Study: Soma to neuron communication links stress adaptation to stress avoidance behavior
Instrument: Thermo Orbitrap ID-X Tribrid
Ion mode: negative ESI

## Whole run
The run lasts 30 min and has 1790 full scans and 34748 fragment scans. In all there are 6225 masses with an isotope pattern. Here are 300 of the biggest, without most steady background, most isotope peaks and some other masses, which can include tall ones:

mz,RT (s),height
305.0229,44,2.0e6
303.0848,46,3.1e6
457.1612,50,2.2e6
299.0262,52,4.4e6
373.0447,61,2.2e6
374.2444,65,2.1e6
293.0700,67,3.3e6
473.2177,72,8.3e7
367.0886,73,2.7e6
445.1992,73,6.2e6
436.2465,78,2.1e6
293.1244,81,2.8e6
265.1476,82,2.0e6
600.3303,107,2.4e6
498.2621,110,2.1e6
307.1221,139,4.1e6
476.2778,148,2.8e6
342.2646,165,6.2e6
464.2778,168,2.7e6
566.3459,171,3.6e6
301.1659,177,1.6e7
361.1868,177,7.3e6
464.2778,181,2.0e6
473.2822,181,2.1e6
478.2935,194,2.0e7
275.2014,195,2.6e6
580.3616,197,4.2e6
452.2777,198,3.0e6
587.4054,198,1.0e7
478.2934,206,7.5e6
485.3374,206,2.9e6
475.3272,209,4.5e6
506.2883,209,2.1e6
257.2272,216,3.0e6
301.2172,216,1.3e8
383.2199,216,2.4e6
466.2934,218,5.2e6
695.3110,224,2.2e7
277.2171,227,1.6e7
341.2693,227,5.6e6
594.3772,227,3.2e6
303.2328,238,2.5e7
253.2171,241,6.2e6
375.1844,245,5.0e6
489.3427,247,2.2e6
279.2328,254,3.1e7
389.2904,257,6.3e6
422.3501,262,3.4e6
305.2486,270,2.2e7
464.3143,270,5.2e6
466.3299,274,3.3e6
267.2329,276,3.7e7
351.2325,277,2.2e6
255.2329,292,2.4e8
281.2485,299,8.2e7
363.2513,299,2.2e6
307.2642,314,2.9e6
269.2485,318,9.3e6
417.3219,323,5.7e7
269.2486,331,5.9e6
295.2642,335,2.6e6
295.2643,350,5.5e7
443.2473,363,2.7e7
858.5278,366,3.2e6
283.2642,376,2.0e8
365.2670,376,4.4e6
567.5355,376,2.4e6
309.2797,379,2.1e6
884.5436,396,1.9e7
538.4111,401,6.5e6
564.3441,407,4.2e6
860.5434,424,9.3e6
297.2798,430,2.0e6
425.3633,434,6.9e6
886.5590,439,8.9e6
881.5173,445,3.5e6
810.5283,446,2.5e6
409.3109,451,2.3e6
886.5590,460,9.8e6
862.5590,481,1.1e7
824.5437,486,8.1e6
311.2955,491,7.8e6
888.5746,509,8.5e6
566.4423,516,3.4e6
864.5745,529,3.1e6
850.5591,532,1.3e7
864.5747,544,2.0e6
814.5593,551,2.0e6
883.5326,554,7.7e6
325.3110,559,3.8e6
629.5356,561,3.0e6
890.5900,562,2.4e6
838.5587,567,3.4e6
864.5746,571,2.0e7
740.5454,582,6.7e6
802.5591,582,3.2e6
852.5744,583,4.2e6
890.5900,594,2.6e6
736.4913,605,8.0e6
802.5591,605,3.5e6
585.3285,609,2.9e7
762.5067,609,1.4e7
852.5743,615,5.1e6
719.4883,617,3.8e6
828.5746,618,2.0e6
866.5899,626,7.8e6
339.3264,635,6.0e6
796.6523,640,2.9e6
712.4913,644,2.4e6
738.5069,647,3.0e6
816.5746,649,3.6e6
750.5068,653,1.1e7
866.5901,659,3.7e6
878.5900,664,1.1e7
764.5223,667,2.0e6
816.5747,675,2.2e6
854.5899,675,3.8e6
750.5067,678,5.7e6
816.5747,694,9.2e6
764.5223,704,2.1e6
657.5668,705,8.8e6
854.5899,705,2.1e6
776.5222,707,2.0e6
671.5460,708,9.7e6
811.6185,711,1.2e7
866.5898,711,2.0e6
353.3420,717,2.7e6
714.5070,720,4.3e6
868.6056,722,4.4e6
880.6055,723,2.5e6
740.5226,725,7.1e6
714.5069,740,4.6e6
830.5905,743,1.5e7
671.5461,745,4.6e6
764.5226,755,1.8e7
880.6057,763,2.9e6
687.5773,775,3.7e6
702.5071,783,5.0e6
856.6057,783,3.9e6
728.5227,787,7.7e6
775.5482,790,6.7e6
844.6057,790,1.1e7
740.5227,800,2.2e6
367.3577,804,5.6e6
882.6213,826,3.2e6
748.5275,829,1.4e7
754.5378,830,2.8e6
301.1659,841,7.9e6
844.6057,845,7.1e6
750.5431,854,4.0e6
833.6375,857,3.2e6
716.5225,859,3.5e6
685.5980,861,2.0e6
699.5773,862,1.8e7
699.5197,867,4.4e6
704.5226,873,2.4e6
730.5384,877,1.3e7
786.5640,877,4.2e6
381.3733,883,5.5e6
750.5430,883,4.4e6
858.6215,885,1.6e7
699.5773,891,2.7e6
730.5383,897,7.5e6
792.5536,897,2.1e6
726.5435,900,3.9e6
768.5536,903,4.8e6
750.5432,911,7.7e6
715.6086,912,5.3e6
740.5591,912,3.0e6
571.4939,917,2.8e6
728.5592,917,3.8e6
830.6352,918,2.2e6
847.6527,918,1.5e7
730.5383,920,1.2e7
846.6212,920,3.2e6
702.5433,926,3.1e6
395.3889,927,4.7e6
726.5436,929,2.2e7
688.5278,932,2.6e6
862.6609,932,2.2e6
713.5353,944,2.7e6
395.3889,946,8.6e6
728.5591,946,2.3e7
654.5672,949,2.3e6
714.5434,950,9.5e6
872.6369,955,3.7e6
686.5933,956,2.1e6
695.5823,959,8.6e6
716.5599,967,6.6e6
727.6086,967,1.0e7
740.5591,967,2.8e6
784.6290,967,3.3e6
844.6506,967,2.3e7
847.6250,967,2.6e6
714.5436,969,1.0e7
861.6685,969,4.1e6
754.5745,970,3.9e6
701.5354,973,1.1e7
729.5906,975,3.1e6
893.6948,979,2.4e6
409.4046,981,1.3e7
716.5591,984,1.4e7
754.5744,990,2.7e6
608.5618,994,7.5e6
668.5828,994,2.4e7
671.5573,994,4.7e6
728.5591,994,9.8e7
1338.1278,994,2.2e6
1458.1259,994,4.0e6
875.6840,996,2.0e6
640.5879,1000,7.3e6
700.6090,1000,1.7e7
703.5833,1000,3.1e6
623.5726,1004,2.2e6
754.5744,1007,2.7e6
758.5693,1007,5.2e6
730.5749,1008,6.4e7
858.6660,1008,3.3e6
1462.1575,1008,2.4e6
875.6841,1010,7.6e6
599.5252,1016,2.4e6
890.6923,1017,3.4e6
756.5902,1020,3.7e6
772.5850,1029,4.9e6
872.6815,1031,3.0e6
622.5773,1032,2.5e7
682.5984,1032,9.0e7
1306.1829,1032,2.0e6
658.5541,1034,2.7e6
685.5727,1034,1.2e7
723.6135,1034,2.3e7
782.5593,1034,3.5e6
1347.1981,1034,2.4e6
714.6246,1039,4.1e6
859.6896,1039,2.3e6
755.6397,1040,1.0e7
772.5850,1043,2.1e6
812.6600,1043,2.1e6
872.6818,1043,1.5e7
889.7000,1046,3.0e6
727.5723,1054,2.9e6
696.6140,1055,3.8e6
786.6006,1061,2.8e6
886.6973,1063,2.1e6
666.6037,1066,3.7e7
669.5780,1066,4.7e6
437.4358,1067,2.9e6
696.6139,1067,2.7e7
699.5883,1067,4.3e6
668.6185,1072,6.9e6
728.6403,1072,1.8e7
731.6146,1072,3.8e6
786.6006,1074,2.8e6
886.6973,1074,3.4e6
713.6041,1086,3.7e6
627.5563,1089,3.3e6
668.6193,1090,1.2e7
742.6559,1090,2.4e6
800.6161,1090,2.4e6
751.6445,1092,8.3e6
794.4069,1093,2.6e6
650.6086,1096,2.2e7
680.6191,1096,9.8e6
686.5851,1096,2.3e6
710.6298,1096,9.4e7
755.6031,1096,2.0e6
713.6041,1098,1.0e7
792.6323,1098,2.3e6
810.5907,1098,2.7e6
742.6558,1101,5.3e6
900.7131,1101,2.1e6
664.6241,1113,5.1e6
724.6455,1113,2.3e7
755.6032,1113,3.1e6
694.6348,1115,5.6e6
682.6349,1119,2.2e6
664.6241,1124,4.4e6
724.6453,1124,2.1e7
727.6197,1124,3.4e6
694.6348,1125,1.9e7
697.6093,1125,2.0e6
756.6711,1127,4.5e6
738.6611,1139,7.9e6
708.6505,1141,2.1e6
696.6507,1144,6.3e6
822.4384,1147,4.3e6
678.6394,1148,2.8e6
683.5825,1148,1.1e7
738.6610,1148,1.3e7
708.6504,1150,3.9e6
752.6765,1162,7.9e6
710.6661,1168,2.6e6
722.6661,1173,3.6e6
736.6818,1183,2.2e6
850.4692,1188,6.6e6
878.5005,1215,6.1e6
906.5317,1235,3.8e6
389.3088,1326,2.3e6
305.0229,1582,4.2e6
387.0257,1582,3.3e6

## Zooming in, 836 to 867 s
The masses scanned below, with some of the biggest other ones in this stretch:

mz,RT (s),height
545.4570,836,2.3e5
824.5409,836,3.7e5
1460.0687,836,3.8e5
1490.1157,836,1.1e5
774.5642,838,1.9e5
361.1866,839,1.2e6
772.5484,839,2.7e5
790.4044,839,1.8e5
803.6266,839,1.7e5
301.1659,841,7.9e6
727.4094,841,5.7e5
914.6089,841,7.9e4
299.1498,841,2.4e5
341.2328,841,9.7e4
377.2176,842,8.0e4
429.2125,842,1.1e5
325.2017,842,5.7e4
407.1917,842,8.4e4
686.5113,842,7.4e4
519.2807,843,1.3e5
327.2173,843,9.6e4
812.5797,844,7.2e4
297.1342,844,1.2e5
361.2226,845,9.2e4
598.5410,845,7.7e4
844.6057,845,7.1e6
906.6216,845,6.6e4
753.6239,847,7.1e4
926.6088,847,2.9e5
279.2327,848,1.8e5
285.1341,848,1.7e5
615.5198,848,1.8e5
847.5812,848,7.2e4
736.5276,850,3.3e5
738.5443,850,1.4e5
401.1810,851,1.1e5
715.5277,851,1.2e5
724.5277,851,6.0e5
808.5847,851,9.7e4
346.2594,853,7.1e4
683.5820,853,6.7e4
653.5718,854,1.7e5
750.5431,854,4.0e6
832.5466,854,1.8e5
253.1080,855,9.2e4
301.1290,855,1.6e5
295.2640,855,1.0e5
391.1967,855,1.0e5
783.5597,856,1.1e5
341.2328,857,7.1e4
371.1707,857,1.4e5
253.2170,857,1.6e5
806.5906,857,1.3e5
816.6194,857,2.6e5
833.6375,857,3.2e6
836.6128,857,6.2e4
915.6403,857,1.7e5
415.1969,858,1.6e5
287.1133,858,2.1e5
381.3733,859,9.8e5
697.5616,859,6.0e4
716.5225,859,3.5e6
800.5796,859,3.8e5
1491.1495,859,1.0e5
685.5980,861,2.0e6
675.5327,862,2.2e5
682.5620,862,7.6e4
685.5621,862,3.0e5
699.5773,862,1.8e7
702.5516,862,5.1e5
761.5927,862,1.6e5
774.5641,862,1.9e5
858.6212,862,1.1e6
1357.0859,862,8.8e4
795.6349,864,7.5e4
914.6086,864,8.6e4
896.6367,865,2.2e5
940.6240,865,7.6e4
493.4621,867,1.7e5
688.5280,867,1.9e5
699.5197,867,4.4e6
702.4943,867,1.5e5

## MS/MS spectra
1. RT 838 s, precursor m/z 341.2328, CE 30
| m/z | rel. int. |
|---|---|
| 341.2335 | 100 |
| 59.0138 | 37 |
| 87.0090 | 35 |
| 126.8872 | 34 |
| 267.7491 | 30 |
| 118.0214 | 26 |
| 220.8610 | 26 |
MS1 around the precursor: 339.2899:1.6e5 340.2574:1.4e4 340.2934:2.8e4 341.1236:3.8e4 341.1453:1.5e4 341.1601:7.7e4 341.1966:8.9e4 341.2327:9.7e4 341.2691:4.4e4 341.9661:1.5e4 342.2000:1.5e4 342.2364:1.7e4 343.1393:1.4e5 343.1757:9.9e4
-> Ion formula probably C19H33O5-. The spectrum may be mixed.

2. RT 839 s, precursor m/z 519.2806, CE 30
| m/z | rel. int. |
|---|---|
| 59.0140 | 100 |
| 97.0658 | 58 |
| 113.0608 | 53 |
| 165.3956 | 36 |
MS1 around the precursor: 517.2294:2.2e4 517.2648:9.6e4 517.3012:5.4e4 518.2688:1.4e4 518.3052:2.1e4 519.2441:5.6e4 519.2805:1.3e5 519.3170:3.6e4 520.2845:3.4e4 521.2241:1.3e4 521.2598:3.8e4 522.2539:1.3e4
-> Ion formula probably C25H43O11-. This ion alone may not settle the call.
Peak assignments:
113.0608: C6H9O2-
97.0658: C6H9O-
59.0140: C2H3O2-

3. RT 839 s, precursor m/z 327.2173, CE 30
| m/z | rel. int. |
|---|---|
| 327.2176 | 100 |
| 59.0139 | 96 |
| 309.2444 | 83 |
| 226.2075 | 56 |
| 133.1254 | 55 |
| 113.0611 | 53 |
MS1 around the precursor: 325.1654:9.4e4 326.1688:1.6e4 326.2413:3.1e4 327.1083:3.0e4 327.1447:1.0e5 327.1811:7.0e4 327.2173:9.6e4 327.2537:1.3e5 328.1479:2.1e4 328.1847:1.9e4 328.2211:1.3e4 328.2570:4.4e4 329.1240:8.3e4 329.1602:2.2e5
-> Ion formula probably C18H31O5-. A better scan would help confirm this. The spectrum may be mixed.

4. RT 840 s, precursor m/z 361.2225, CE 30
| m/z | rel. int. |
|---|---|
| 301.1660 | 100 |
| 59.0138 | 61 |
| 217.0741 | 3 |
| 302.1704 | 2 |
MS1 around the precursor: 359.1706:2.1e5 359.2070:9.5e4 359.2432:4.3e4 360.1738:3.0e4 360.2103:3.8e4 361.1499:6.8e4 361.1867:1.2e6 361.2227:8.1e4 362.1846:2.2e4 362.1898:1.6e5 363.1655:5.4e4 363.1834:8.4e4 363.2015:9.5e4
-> The ion is C18H33O7-. A better scan would help confirm this. The spectrum may be mixed.
Peak assignments:
301.1660: C15H25O6- (loss of C3H8O)
59.0138: C2H3O2-

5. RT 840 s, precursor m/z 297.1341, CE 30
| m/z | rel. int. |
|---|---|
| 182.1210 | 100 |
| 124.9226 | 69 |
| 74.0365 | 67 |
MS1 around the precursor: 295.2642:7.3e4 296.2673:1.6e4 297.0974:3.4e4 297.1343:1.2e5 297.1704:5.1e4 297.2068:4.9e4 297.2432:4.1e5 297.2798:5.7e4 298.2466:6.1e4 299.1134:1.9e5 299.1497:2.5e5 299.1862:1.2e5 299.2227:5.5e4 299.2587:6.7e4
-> Ion formula probably C15H21O6-. A better scan would help confirm this. The spectrum may be mixed.

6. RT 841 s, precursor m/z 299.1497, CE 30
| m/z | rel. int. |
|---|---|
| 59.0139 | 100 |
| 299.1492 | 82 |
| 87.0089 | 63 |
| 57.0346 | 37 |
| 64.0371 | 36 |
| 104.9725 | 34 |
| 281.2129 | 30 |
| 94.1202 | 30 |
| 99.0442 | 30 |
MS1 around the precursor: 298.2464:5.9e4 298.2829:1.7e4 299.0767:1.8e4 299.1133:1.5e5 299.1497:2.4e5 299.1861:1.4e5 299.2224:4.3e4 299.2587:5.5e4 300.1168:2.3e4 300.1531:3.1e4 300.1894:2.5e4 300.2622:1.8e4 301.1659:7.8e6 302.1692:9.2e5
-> Ion formula probably C15H23O6-. A better scan would help confirm this. The spectrum may be mixed.
Peak assignments:
299.1492: precursor
99.0442: C5H7O2-
87.0089: C3H3O3-
59.0139: C2H3O2-
57.0346: C3H5O-

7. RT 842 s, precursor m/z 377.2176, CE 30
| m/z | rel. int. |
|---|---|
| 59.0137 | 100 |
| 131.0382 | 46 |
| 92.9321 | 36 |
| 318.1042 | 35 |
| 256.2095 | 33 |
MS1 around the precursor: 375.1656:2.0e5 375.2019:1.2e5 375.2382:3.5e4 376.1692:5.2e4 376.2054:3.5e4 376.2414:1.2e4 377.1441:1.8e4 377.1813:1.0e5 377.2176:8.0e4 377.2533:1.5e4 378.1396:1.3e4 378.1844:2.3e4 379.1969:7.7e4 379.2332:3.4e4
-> Ion formula probably C18H33O8-. Much of the strong signal is not assigned to this ion. The spectrum may be mixed.

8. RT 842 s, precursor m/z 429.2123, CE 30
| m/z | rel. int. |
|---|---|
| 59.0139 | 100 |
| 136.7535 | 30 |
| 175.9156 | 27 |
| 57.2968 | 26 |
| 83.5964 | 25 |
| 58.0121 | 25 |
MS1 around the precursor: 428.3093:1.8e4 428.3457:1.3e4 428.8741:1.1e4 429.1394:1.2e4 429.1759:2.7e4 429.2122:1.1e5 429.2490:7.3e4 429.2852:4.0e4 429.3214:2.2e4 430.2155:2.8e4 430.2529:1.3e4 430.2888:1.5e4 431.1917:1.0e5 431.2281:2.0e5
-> Ion formula probably C21H33O9-. A better scan would help confirm this. Much of the strong signal is not assigned to this ion. The spectrum may be mixed.

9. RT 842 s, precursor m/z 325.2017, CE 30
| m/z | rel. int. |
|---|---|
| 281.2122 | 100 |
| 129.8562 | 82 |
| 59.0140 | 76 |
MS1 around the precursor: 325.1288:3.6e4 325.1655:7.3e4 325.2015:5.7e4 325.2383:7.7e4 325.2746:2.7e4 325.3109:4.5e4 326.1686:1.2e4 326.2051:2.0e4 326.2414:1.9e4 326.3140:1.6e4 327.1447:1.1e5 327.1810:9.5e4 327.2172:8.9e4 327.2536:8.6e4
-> The ion is C18H29O5-.
Peak assignments:
281.2122: C17H29O3- (loss of CO2)
59.0140: C2H3O2-

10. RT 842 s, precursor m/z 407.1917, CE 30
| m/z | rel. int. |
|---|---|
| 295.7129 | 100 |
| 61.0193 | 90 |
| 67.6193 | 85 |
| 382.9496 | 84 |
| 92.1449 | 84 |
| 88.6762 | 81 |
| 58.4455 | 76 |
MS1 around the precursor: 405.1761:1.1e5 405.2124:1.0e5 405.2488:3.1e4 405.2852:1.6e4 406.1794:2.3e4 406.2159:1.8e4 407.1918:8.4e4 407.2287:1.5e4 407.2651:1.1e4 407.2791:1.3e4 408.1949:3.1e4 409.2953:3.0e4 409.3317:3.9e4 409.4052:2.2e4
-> Ion formula probably C18H31O10-. A better scan would help confirm this. Much of the strong signal is not assigned to this ion.

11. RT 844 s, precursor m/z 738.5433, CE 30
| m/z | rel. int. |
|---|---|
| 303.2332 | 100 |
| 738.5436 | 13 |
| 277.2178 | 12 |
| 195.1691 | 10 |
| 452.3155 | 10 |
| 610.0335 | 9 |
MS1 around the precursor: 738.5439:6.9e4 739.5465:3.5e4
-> Likely formula C42H78NO7P ([M-H]-, ion C42H77NO7P-).
Peak assignments:
738.5436: precursor
452.3155: C22H47NO6P-
303.2332: C20H31O2-
277.2178: C18H29O2-

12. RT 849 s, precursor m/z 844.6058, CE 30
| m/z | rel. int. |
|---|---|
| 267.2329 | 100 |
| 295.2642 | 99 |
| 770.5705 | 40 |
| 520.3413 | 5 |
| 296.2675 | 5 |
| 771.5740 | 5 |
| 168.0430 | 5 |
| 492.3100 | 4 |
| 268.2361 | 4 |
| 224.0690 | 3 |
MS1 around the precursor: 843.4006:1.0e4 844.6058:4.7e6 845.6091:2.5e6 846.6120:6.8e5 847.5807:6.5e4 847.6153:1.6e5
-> Level 3: PC 17:1_19:1 | C44H84NO8P | [M+CH3COO]-.
Peak assignments:
770.5705: C43H81NO8P- (loss of C3H6O2)
520.3413: C26H51NO7P-
492.3100: C24H47NO7P-
295.2642: C19H35O2-
267.2329: C17H31O2-
168.0430: C4H11NO4P-

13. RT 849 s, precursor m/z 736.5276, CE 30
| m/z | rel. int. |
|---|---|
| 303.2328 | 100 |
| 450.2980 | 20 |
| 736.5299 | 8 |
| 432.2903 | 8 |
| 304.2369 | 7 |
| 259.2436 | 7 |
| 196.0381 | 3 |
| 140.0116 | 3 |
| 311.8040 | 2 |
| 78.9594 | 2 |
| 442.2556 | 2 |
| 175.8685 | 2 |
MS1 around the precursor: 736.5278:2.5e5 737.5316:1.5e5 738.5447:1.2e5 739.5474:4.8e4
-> Likely formula C42H76NO7P ([M-H]-, ion C42H75NO7P-).
Peak assignments:
736.5299: precursor
450.2980: C22H45NO6P-
303.2328: C20H31O2-
259.2436: C19H31-

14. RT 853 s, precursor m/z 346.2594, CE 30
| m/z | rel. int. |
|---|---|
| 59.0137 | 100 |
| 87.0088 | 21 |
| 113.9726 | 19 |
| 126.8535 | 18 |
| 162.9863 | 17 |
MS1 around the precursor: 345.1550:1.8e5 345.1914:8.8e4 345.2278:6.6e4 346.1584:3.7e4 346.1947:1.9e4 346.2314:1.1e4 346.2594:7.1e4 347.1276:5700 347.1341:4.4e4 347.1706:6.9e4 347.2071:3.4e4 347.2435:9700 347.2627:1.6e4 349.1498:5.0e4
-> The ion is C18H36NO5-.
Peak assignments:
87.0088: C3H3O3-
59.0137: C2H3O2-

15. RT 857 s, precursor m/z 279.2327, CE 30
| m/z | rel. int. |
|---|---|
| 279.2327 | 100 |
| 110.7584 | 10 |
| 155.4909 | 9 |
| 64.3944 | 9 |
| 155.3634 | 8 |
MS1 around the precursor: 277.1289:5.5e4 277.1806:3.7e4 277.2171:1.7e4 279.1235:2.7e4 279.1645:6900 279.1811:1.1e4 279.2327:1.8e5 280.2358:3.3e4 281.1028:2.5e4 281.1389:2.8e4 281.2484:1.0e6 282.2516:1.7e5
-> Ion formula probably C18H31O2-. A better scan would help confirm this.

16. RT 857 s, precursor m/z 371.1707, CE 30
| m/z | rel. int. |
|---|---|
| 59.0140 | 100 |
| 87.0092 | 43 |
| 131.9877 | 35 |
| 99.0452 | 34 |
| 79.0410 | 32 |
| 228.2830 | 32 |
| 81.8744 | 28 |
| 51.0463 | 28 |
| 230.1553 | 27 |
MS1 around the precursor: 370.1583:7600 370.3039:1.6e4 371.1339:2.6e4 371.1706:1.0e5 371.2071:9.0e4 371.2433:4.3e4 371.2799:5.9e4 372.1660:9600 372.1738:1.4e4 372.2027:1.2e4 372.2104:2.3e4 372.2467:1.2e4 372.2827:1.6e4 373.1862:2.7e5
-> Ion formula probably C18H27O8-. A better scan would help confirm this. The spectrum may be mixed.
Peak assignments:
99.0452: C5H7O2-
87.0092: C3H3O3-
79.0410: C2H7O3-
59.0140: C2H3O2-

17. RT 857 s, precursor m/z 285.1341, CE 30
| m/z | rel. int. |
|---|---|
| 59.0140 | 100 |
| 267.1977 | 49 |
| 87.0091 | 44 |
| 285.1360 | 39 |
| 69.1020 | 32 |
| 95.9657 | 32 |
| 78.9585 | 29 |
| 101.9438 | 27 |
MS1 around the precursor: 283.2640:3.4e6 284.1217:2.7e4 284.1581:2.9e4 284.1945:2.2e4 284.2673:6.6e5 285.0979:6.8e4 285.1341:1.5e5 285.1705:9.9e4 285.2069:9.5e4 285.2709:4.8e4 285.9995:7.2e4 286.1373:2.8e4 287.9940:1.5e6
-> Ion formula probably C14H21O6-. A better scan would help confirm this. The spectrum may be mixed.

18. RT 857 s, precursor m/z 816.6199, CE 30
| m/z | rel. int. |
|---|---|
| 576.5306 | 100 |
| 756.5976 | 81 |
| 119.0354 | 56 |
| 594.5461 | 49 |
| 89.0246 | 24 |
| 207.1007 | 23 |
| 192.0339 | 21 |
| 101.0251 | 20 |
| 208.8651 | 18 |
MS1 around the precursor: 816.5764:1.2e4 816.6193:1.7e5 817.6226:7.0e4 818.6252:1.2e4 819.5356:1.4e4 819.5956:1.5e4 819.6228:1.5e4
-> The ion is C45H86NO11-.
Peak assignments:
756.5976: C43H82NO9- (loss of C2H4O2)
594.5461: C37H72NO4-
119.0354: C4H7O4-
101.0251: C4H5O3-
89.0246: C3H5O3-

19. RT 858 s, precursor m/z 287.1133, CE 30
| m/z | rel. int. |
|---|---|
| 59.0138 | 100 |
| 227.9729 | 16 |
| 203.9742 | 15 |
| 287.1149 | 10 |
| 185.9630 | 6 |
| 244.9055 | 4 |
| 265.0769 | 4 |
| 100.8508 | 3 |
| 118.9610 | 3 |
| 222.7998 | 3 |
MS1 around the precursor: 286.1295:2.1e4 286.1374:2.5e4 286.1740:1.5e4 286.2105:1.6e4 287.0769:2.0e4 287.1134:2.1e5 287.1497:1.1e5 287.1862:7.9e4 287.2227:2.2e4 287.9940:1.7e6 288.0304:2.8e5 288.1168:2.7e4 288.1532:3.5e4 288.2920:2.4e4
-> Ion formula probably C13H19O7-. A better scan would help confirm this. The spectrum may be mixed.
Peak assignments:
287.1149: precursor
59.0138: C2H3O2-

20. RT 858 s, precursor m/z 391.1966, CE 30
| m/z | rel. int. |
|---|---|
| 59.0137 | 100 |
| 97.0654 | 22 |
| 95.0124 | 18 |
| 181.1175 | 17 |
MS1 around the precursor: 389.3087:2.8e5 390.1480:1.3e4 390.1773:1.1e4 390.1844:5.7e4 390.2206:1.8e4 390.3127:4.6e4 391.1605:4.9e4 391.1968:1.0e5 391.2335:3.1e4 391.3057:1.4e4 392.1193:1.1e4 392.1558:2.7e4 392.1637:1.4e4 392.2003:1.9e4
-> Ion formula probably C18H31O9-.
Peak assignments:
97.0654: C6H9O-
59.0137: C2H3O2-

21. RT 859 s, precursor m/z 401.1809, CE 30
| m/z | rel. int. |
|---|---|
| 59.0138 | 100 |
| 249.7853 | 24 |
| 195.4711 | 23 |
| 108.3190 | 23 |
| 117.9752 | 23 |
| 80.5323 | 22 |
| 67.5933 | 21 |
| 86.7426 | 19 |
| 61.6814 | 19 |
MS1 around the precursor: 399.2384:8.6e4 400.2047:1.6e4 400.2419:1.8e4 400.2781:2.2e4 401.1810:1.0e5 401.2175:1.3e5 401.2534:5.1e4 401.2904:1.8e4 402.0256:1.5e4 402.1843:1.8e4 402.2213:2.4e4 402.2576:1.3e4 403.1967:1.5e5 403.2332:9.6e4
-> Ion formula probably C19H29O9-. Much of the strong signal is not assigned to this ion. The spectrum may be mixed.

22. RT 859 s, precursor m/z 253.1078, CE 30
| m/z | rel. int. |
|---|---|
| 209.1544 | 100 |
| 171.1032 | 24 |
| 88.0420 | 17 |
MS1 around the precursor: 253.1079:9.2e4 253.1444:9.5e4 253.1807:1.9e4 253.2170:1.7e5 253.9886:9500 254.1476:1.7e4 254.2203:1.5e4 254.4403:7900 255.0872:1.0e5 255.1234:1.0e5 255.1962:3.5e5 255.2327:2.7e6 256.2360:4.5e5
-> Ion formula probably C13H17O5-. This ion alone may not settle the call. The spectrum may be mixed.

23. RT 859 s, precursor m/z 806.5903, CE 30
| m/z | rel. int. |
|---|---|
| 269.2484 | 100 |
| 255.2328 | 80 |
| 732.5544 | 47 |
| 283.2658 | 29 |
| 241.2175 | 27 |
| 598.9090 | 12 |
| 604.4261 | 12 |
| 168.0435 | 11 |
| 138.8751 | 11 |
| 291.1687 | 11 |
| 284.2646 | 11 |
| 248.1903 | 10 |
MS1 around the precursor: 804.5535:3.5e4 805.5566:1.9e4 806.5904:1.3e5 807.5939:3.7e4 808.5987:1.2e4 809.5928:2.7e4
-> [M+CH3COO]- of PC 33:0, C41H82NO8P (rule-based lipid annotation).
Peak assignments:
732.5544: C40H79NO8P- (loss of C3H6O2)
269.2484: C17H33O2-
255.2328: C16H31O2-
241.2175: C15H29O2-
168.0435: C4H11NO4P-

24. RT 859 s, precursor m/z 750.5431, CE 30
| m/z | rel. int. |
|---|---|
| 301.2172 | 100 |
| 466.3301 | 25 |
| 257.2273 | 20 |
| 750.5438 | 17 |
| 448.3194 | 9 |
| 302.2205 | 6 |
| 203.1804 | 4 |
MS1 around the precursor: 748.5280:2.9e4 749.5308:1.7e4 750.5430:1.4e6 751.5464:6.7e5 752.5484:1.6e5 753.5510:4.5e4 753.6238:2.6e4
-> Likely formula C43H78NO7P ([M-H]-, ion C43H77NO7P-).
Peak assignments:
750.5438: precursor
466.3301: C23H49NO6P-
448.3194: C23H47NO5P-
301.2172: C20H29O2-
257.2273: C19H29-

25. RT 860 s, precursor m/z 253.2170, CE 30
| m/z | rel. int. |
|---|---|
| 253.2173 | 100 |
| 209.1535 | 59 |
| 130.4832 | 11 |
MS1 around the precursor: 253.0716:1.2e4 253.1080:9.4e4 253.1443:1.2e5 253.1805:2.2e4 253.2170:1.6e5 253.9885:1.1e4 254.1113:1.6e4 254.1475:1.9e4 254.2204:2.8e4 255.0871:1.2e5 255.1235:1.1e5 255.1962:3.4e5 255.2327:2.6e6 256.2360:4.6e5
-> The ion is C16H29O2-. A better scan would help confirm this. The spectrum may be mixed.

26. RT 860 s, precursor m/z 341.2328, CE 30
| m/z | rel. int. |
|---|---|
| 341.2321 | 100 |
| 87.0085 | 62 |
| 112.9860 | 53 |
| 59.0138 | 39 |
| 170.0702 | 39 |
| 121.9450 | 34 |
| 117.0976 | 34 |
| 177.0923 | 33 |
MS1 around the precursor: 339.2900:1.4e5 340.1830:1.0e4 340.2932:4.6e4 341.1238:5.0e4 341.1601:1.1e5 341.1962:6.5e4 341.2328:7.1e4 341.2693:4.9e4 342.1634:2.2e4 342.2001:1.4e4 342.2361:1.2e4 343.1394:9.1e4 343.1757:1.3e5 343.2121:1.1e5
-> Ion formula probably C19H33O5-. The spectrum may be mixed.

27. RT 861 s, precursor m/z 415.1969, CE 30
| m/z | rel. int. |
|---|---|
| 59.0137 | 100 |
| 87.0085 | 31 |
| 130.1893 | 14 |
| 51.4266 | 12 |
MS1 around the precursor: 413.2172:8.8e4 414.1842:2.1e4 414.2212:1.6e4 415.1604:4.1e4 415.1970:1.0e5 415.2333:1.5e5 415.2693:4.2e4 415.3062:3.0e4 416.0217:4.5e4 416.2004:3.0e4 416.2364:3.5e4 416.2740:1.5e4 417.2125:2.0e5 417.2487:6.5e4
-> The ion is C20H31O9-. The spectrum may be mixed.
Peak assignments:
87.0085: C3H3O3-
59.0137: C2H3O2-

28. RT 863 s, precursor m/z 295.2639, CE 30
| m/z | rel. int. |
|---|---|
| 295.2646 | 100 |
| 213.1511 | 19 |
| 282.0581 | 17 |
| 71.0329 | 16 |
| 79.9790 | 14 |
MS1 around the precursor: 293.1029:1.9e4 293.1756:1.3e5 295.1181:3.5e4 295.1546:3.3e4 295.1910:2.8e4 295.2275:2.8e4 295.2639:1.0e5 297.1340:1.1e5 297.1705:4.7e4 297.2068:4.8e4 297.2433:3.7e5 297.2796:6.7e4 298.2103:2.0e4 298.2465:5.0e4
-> Ion formula probably C19H35O2-. A better scan would help confirm this. The spectrum may be mixed.

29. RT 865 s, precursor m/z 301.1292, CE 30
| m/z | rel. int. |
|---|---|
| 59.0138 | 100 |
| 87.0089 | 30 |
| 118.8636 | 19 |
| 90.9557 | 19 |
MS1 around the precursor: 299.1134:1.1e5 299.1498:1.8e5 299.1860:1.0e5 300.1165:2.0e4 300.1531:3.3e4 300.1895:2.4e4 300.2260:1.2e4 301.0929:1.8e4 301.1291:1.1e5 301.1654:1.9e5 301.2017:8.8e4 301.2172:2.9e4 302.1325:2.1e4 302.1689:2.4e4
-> Ion formula probably C14H21O7-. The spectrum may be mixed.
Peak assignments:
87.0089: C3H3O3-
59.0138: C2H3O2-

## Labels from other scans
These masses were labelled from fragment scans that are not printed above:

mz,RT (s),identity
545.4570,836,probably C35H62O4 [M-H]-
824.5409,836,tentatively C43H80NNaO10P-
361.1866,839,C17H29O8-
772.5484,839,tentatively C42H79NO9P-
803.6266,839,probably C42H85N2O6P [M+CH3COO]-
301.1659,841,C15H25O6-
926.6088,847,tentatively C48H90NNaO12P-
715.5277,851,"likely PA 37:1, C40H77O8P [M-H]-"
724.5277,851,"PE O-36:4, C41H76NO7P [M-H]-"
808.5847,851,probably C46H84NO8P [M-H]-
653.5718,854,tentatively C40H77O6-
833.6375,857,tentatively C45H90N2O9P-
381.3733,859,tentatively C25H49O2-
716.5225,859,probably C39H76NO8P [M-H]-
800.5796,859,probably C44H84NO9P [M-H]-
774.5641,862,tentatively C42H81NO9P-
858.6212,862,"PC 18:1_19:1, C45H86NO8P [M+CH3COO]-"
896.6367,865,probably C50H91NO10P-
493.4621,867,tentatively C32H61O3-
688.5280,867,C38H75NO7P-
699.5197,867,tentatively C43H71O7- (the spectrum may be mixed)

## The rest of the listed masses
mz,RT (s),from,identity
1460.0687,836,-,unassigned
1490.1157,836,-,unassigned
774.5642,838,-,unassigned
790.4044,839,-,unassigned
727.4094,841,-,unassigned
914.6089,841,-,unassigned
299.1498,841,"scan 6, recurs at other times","tentatively C15H23O6- (the spectrum may be mixed) (perhaps background, or a peak's tail)"
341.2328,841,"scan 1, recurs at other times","tentatively C19H33O5- (the spectrum may be mixed) (perhaps background, or a peak's tail)"
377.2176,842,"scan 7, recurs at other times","tentatively C18H33O8- (the spectrum may be mixed) (perhaps background, or a peak's tail)"
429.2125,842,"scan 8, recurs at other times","tentatively C21H33O9- (the spectrum may be mixed) (perhaps background, or a peak's tail)"
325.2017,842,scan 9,C18H29O5-
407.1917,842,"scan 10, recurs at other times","tentatively C18H31O10- (the spectrum may be mixed) (perhaps background, or a peak's tail)"
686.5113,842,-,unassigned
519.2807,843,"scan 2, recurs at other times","tentatively C25H43O11- (perhaps background, or a peak's tail)"
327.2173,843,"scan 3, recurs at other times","tentatively C18H31O5- (the spectrum may be mixed) (perhaps background, or a peak's tail)"
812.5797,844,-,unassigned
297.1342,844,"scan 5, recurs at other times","tentatively C15H21O6- (the spectrum may be mixed) (perhaps background, or a peak's tail)"
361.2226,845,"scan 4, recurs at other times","probably C18H33O7- (the spectrum may be mixed) (perhaps background, or a peak's tail)"
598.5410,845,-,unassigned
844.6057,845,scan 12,"PC 17:1_19:1, C44H84NO8P [M+CH3COO]-"
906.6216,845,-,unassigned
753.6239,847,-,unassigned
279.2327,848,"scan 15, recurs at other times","tentatively C18H31O2- (perhaps background, or a peak's tail)"
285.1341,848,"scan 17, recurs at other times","tentatively C14H21O6- (the spectrum may be mixed) (perhaps background, or a peak's tail)"
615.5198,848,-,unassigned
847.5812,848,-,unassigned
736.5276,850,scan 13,probably C42H76NO7P [M-H]-
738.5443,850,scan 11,probably C42H78NO7P [M-H]-
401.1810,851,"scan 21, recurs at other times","tentatively C19H29O9- (the spectrum may be mixed) (perhaps background, or a peak's tail)"
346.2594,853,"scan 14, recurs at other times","C18H36NO5- (perhaps background, or a peak's tail)"
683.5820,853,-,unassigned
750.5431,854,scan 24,probably C43H78NO7P [M-H]-
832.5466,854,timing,probably [M-H+CH3COONa]- of the molecule that gives 750.5431 (C43H78NO7P)
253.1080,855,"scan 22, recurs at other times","tentatively C13H17O5- (the spectrum may be mixed) (perhaps background, or a peak's tail)"
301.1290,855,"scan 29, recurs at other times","tentatively C14H21O7- (the spectrum may be mixed) (perhaps background, or a peak's tail)"
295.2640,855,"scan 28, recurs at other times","tentatively C19H35O2- (the spectrum may be mixed) (perhaps background, or a peak's tail)"
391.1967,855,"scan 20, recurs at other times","tentatively C18H31O9- (perhaps background, or a peak's tail)"
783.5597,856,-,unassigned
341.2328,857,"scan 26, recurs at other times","tentatively C19H33O5- (the spectrum may be mixed) (perhaps background, or a peak's tail)"
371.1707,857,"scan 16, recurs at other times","tentatively C18H27O8- (the spectrum may be mixed) (perhaps background, or a peak's tail)"
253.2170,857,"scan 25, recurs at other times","probably C16H29O2- (the spectrum may be mixed) (perhaps background, or a peak's tail)"
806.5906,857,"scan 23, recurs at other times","PC 33:0, C41H82NO8P [M+CH3COO]- (perhaps background, or a peak's tail)"
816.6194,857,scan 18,C45H86NO11-
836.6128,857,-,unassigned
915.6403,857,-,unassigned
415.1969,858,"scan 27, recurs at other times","C20H31O9- (the spectrum may be mixed) (perhaps background, or a peak's tail)"
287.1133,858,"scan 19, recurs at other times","tentatively C13H19O7- (the spectrum may be mixed) (perhaps background, or a peak's tail)"
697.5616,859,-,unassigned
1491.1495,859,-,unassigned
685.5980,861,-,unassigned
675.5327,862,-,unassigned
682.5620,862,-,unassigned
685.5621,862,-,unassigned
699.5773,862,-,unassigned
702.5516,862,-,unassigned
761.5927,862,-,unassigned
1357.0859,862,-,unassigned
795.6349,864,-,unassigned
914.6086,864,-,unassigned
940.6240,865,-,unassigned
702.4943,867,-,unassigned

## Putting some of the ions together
- At 854 s, 2 masses probably come from one molecule, C43H78NO7P: 750.5431 [M-H]- and 832.5466 [M-H+CH3COONa]-.